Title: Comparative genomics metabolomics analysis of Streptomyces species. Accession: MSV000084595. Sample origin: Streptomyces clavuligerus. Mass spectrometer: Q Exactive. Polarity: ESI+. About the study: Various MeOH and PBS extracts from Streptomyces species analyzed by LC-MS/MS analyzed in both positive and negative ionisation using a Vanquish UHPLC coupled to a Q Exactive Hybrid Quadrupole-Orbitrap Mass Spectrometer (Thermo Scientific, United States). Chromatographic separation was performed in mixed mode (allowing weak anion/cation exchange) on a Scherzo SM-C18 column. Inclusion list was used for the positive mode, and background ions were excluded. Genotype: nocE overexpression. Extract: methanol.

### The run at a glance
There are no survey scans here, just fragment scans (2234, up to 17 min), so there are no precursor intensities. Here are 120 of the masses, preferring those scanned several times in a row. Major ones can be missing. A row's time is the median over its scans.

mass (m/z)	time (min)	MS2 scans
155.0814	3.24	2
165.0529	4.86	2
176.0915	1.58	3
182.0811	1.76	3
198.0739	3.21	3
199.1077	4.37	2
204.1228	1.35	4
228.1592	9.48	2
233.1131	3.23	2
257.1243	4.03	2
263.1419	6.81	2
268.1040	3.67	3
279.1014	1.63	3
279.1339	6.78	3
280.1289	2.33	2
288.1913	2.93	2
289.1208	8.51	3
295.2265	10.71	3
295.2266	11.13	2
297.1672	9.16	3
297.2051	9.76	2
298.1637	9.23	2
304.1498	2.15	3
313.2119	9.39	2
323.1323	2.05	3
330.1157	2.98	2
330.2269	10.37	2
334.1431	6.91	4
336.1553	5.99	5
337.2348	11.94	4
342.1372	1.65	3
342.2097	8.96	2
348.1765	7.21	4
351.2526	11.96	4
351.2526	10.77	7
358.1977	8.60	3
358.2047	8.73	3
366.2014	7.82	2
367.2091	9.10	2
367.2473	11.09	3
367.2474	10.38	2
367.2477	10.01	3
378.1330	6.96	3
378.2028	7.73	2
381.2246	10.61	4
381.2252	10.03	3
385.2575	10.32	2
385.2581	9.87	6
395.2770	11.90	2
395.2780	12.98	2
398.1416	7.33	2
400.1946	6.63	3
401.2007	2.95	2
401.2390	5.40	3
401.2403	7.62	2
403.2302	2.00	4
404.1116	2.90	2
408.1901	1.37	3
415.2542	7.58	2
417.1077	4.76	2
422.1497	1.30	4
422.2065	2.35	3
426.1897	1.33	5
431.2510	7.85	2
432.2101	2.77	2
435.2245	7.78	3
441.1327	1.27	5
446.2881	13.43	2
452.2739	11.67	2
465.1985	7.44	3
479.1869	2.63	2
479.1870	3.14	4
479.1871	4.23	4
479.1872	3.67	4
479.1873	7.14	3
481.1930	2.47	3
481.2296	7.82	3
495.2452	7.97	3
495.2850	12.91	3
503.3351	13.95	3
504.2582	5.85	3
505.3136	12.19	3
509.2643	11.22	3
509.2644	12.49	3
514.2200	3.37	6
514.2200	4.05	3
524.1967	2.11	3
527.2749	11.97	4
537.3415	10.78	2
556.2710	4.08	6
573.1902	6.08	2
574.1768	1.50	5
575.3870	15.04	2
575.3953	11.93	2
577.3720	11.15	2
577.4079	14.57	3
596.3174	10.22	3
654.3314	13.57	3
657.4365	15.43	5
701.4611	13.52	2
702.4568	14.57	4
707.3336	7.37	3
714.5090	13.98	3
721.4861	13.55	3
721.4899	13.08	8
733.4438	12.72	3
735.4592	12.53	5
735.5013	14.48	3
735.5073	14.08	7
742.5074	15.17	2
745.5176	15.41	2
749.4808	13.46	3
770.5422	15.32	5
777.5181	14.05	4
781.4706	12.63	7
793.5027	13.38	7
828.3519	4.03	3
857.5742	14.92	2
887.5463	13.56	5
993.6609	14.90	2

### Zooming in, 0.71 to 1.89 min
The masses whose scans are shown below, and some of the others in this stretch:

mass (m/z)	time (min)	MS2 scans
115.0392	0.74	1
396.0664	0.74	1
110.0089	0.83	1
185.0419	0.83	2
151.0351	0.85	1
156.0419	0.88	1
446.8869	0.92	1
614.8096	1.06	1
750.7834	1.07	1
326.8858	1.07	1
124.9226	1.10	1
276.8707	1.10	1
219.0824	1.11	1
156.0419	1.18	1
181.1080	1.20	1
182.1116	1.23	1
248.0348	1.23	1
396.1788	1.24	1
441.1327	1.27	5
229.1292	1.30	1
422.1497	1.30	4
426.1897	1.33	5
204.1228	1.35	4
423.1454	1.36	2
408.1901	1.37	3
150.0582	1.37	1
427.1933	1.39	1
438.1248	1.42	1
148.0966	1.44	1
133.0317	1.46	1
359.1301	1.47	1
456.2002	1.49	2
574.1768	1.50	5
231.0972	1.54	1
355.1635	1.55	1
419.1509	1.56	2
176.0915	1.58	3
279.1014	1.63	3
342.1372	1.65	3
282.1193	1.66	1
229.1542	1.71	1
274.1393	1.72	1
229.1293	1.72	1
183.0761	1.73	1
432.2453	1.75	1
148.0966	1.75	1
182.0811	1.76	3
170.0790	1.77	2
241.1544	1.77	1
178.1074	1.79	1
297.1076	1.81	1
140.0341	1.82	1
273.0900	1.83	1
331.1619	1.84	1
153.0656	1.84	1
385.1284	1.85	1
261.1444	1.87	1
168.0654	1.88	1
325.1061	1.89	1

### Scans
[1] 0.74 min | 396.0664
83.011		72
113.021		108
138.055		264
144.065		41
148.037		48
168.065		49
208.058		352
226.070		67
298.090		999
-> Likely N-acetyl-muramic acid 1-phosphate, CC(=O)NC1C(OP(=O)(O)O)OC(CO)C(O)C1OC(C)C(=O)O (C11H20NO11P, [M+Na]+). Confidence 0.72. Likely class: Organooxygen compounds.
Structure candidates for C11H20NO11P [M+Na]+, most likely first: N-acetyl-muramic acid 1-phosphate, CC(=O)NC1C(OP(=O)(O)O)OC(CO)C(O)C1OC(C)C(=O)O: 0.72 | not listed: 0.28
Fragment ions: m/z 298.090 C11H17NNaO7+ | m/z 226.070 C8H13NNaO5+ | m/z 208.058 C8H11NNaO4+ | m/z 168.065 C8H10NO3+ | m/z 148.037 C6H7NNaO2+ | m/z 144.065 C6H10NO3+ | m/z 138.055 C7H8NO2+ | m/z 113.021 C3H6NaO3+ | m/z 83.011 C2H4NaO2+

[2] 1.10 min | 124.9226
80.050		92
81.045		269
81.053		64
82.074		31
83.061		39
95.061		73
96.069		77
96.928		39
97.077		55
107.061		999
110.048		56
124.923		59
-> No confident match or formula.

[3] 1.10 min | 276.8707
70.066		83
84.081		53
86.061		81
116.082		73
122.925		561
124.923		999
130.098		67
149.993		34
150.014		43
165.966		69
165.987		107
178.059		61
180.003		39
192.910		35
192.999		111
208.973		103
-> Likely inorganic or metal-containing ion. Confidence 0.80.

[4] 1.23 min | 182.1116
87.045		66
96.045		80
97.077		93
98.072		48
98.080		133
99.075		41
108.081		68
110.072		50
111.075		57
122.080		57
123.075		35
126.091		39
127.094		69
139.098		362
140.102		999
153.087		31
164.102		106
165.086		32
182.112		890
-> Composition C8H13N4O+; not identified further. The selected precursor is its M+1 isotope peak.

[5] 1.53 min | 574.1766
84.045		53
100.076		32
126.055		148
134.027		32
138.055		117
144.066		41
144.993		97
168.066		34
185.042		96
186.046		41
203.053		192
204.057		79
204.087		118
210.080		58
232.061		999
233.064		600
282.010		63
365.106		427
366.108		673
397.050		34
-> Small ions: 138.055 C7H8NO2+, 126.055 C6H8NO2+, 84.045 C4H6NO+.

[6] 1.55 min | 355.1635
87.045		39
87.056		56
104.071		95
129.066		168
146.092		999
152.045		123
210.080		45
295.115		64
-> Small ions: 152.045 C6H6N3O2+, 146.092 C5H12N3O2+, 129.066 C5H9N2O2+, 104.071 C4H10NO2+, 87.056 C3H7N2O+.

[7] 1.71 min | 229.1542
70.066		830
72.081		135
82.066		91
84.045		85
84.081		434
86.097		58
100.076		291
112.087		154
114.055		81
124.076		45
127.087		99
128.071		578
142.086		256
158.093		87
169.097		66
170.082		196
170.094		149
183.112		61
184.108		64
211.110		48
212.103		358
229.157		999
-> Precursor loses C3H9N to 170.082. Small ions: 170.082 C8H12NO3+, 142.086 C7H12NO2+, 128.071 C6H10NO2+, 127.087 C6H11N2O+, 124.076 C7H10NO+, 114.055 C5H8NO2+, 100.076 C5H10NO+, 86.097 C5H12N+, 84.081 C5H10N+, 84.045 C4H6NO+, 82.066 C5H8N+, 72.081 C4H10N+, 70.066 C4H8N+. Often a marker: 84.081 (lysine or pipecolate immonium), 70.066 (proline immonium); isomers are possible. Tentative formulas, best first: C11H21N2O3+, score 0.41.

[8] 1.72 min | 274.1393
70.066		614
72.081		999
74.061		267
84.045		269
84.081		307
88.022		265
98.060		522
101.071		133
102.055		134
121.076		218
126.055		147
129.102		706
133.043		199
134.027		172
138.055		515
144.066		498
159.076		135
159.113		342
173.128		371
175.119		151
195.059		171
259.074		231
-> Tentative formulas, best first: C11H20N3O5+, score 0.53. Top candidate: [M+H]+ of C11H19N3O5. Assuming C11H20N3O5+: peaks explained: 173.128 C8H17N2O2+, 159.113 C7H15N2O2+, 159.076 C6H11N2O3+, 144.066 C6H10NO3+, 138.055 C7H8NO2+, 129.102 C6H13N2O+, 126.055 C6H8NO2+, 121.076 C7H9N2+, 102.055 C4H8NO2+, 101.071 C4H9N2O+, 98.060 C5H8NO+, 84.081 C5H10N+, 84.045 C4H6NO+, 74.061 C3H8NO+, 72.081 C4H10N+, 70.066 C4H8N+.

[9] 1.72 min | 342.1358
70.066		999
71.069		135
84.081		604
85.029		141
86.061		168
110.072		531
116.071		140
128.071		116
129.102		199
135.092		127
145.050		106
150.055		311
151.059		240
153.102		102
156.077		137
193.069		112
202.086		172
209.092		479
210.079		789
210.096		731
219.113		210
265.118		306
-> Small ions: 135.092 C8H11N2+, 129.102 C6H13N2O+, 128.071 C6H10NO2+, 116.071 C5H10NO2+, 110.072 C5H8N3+, 86.061 C4H8NO+, 85.029 C4H5O2+, 84.081 C5H10N+, 70.066 C4H8N+. Often a marker: 110.072 (histidine immonium), 84.081 (lysine or pipecolate immonium), 70.066 (proline immonium); isomers are possible.

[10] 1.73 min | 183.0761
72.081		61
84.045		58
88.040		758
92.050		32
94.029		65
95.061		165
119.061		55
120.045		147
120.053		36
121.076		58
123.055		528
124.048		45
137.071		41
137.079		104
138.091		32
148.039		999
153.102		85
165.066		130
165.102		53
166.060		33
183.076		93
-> [M+H]+ of C8H10N2O3; best candidate, uncertain: 3-amino-4-oxo-4-(1H-pyrrol-2-yl)butanoic acid, NC(CC(=O)O)C(=O)c1ccc[nH]1. Confidence 0.65. Likely class: Carboxylic acids and derivatives.
Structure candidates for C8H10N2O3 [M+H]+, most likely first: 3-amino-4-oxo-4-(1H-pyrrol-2-yl)butanoic acid, NC(CC(=O)O)C(=O)c1ccc[nH]1: 0.65 | 3-amino-4-oxo-4-(1H-pyrrol-3-yl)butanoic acid, NC(CC(=O)O)C(=O)c1cc[nH]c1: 0.06 | not listed: 0.29
Fragment ions: m/z 183.076 precursor | m/z 165.066 C8H9N2O2+ | m/z 148.039 C8H6NO2+ | m/z 137.071 C7H9N2O+ | m/z 123.055 C6H7N2O+ | m/z 121.076 C7H9N2+ | m/z 120.045 C7H6NO+ | m/z 119.061 C7H7N2+ | m/z 95.061 C5H7N2+ | m/z 94.029 C5H4NO+ | m/z 88.040 C3H6NO2+ | m/z 84.045 C4H6NO+

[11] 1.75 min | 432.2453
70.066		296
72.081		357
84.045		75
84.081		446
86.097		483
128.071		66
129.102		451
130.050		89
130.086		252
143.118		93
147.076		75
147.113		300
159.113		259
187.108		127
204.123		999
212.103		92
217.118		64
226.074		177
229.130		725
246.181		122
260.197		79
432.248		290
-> Small ions: 159.113 C7H15N2O2+, 147.113 C6H15N2O2+, 147.076 C5H11N2O3+, 143.118 C7H15N2O+, 130.086 C6H12NO2+, 130.050 C5H8NO3+, 129.102 C6H13N2O+, 128.071 C6H10NO2+, 86.097 C5H12N+, 84.081 C5H10N+, 84.045 C4H6NO+, 72.081 C4H10N+, 70.066 C4H8N+. Often a marker: 86.097 (leucine or isoleucine immonium), 84.081 (lysine or pipecolate immonium), 70.066 (proline immonium); isomers are possible. Tentative formulas, best first: C18H34N5O7+, score 0.17.

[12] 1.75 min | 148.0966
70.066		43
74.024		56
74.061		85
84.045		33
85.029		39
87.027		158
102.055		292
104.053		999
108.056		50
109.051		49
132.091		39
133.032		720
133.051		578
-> Composition C6H14NO3+; not identified further. Much of the strong signal is not assigned to this ion.

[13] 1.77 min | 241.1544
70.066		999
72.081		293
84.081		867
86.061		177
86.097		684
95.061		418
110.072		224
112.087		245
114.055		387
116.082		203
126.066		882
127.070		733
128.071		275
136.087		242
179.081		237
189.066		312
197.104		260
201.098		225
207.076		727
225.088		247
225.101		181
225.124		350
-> Tentative composition C12H21N2O3+. This scan alone may not settle the call. Confidence 0.85.
Fragment ions: m/z 225.124 C11H17N2O3+ | m/z 197.104 C10H15NO3+• | m/z 179.081 C9H11N2O2+ | m/z 114.055 C5H8NO2+ | m/z 95.061 C5H7N2+ | m/z 86.097 C5H12N+ | m/z 86.061 C4H8NO+ | m/z 84.081 C5H10N+ | m/z 72.081 C4H10N+ | m/z 70.066 C4H8N+

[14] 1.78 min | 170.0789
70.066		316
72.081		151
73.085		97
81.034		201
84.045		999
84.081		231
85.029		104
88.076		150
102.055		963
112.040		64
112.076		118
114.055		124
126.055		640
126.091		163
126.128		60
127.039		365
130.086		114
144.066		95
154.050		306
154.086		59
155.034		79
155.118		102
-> Likely formula C6H13NO3 ([M+Na]+, ion C6H13NNaO3+). This ion alone may not settle the call. Confidence 0.81.
Fragment ions: m/z 130.086 C6H12NO2+ | m/z 114.055 C5H8NO2+ | m/z 112.076 C6H10NO+ | m/z 102.055 C4H8NO2+ | m/z 88.076 C4H10NO+ | m/z 85.029 C4H5O2+ | m/z 84.081 C5H10N+ | m/z 84.045 C4H6NO+ | m/z 81.034 C5H5O+ | m/z 72.081 C4H10N+ | m/z 70.066 C4H8N+

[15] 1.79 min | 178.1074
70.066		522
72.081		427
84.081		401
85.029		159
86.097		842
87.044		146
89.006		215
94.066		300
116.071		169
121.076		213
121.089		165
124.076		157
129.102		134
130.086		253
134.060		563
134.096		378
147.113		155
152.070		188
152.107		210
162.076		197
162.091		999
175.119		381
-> Tentative composition C7H16NO4+. Much of the strong signal is not assigned to this ion.

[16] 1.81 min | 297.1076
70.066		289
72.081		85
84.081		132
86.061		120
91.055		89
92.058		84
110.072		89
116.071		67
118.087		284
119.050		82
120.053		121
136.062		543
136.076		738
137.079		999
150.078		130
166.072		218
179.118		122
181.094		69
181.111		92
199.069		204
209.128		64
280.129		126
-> Likely formula C13H16N2O6 ([M+H]+, ion C13H17N2O6+).

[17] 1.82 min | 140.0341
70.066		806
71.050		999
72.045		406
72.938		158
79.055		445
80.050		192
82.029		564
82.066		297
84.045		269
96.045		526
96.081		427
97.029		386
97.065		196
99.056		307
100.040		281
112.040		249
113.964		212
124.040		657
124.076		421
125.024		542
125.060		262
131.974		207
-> Tentative composition C6H6NO3+. Much of the strong signal is not assigned to this ion.

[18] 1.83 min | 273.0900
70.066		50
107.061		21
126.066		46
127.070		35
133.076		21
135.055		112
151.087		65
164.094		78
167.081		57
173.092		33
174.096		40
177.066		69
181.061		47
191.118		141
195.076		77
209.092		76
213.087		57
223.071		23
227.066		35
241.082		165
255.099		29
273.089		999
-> Small ions: 173.092 C7H13N2O3+, 167.081 C8H11N2O2+, 151.087 C8H11N2O+, 133.076 C8H9N2+, 107.061 C6H7N2+, 70.066 C4H8N+. Often a marker: 70.066 (proline immonium); isomers are possible.

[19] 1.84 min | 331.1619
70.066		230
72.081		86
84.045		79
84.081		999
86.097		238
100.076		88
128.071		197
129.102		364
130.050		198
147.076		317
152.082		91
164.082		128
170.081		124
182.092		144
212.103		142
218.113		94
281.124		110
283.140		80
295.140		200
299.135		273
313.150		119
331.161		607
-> Small ions: 170.081 C8H12NO3+, 152.082 C7H10N3O+, 147.076 C5H11N2O3+, 130.050 C5H8NO3+, 129.102 C6H13N2O+, 128.071 C6H10NO2+, 100.076 C5H10NO+, 86.097 C5H12N+, 84.081 C5H10N+, 84.045 C4H6NO+, 72.081 C4H10N+, 70.066 C4H8N+. Often a marker: 86.097 (leucine or isoleucine immonium), 84.081 (lysine or pipecolate immonium), 70.066 (proline immonium); isomers are possible. Tentative formulas, best first: C13H23N4O6+, score 0.41.

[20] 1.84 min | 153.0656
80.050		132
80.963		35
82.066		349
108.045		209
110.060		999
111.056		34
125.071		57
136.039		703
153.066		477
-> Likely formula C7H8N2O2 ([M+H]+, ion C7H9N2O2+). Confidence 0.72.
Fragment ions: m/z 153.066 precursor | m/z 136.039 C7H6NO2+ | m/z 125.071 C6H9N2O+ | m/z 110.060 C6H8NO+ | m/z 108.045 C6H6NO+ | m/z 82.066 C5H8N+ | m/z 80.050 C5H6N+

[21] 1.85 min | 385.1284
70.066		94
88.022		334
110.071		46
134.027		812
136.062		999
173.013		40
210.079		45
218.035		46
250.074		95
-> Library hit: S-adenosylhomocysteine; C14H20N6O5S; [M+H]+; C(N)(CCSCC1OC(n2cnc3c(N)ncnc32)C(O)C1O)C(=O)O.
Fragment ions: m/z 250.074 C9H16NO5S+ (piece *C1OC(CSCCC(N)C(=O)O)C(O)C1O) | m/z 136.062 C5H6N5+ protonated adenine | m/z 134.027 C4H8NO2S+ (piece *SCCC(N)C(=O)O) | m/z 88.022 C3H6NS+

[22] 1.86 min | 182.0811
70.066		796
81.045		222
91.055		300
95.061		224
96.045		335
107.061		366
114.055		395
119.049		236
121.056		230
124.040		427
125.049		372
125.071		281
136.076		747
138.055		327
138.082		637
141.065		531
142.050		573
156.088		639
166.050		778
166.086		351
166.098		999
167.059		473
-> Composition C9H12NO3+; not identified further. Confidence 1.00.
Fragment ions: m/z 166.050 C8H8NO3+ | m/z 142.050 C6H8NO3+ | m/z 138.055 C7H8NO2+ | m/z 136.076 C8H10NO+ | m/z 124.040 C6H6NO2+ | m/z 119.049 C8H7O+ | m/z 114.055 C5H8NO2+ | m/z 96.045 C5H6NO+ | m/z 91.055 C7H7+ | m/z 70.066 C4H8N+

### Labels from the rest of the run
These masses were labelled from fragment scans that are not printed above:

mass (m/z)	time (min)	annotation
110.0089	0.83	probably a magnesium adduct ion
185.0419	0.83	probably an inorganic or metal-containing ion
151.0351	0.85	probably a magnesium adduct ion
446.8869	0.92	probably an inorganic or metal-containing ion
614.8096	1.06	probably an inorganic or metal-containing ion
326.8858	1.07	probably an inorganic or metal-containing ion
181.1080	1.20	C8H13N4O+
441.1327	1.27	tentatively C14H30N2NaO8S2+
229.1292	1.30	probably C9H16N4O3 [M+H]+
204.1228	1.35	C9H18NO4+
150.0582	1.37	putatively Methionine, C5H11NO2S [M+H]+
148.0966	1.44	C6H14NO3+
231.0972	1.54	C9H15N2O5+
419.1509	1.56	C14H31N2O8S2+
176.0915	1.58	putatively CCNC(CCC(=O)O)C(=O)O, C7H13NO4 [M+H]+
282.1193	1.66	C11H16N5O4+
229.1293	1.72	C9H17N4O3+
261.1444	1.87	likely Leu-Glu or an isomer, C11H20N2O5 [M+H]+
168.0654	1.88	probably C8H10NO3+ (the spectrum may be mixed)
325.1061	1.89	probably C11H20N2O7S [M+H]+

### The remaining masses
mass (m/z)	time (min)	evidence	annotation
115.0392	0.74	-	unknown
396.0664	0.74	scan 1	likely N-acetyl-muramic acid 1-phosphate, C11H20NO11P [M+Na]+
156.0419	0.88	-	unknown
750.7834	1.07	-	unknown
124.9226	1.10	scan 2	unknown
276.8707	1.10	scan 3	probably an inorganic or metal-containing ion
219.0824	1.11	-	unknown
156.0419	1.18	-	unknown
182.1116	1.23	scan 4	perhaps an isotope peak of C8H13N4O+
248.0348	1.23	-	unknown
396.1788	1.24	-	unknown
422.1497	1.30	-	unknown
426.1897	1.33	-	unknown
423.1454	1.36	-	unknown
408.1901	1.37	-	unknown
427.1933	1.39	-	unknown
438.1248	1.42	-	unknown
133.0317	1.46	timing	probably [M+H-NH3]+ of the molecule that gives 150.0582 (putatively Methionine)
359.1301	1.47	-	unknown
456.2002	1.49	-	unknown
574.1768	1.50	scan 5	unknown
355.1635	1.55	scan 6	unknown
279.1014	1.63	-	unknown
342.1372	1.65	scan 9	unknown
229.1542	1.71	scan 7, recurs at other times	unknown (perhaps background, or a peak's tail)
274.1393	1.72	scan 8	unknown
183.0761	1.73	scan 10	tentatively 3-amino-4-oxo-4-(1H-pyrrol-2-yl)butanoic acid, C8H10N2O3 [M+H]+
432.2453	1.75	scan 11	unknown
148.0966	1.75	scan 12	probably C6H14NO3+ (the spectrum may be mixed)
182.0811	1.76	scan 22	C9H12NO3+
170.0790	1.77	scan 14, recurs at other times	probably C6H13NO3 [M+Na]+ (perhaps background, or a peak's tail)
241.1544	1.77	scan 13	tentatively C12H21N2O3+
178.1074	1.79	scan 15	tentatively C7H16NO4+ (the spectrum may be mixed)
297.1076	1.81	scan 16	probably C13H16N2O6 [M+H]+
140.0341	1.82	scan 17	tentatively C6H6NO3+ (the spectrum may be mixed)
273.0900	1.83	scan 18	unknown
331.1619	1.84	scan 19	unknown
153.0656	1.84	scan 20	probably C7H8N2O2 [M+H]+
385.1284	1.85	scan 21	putatively S-adenosylhomocysteine, C14H20N6O5S [M+H]+

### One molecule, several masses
- At 1.37 min, 2 masses probably come from one molecule, putatively Methionine (C5H11NO2S): 150.0582 [M+H]+ and 133.0317 [M+H-NH3]+.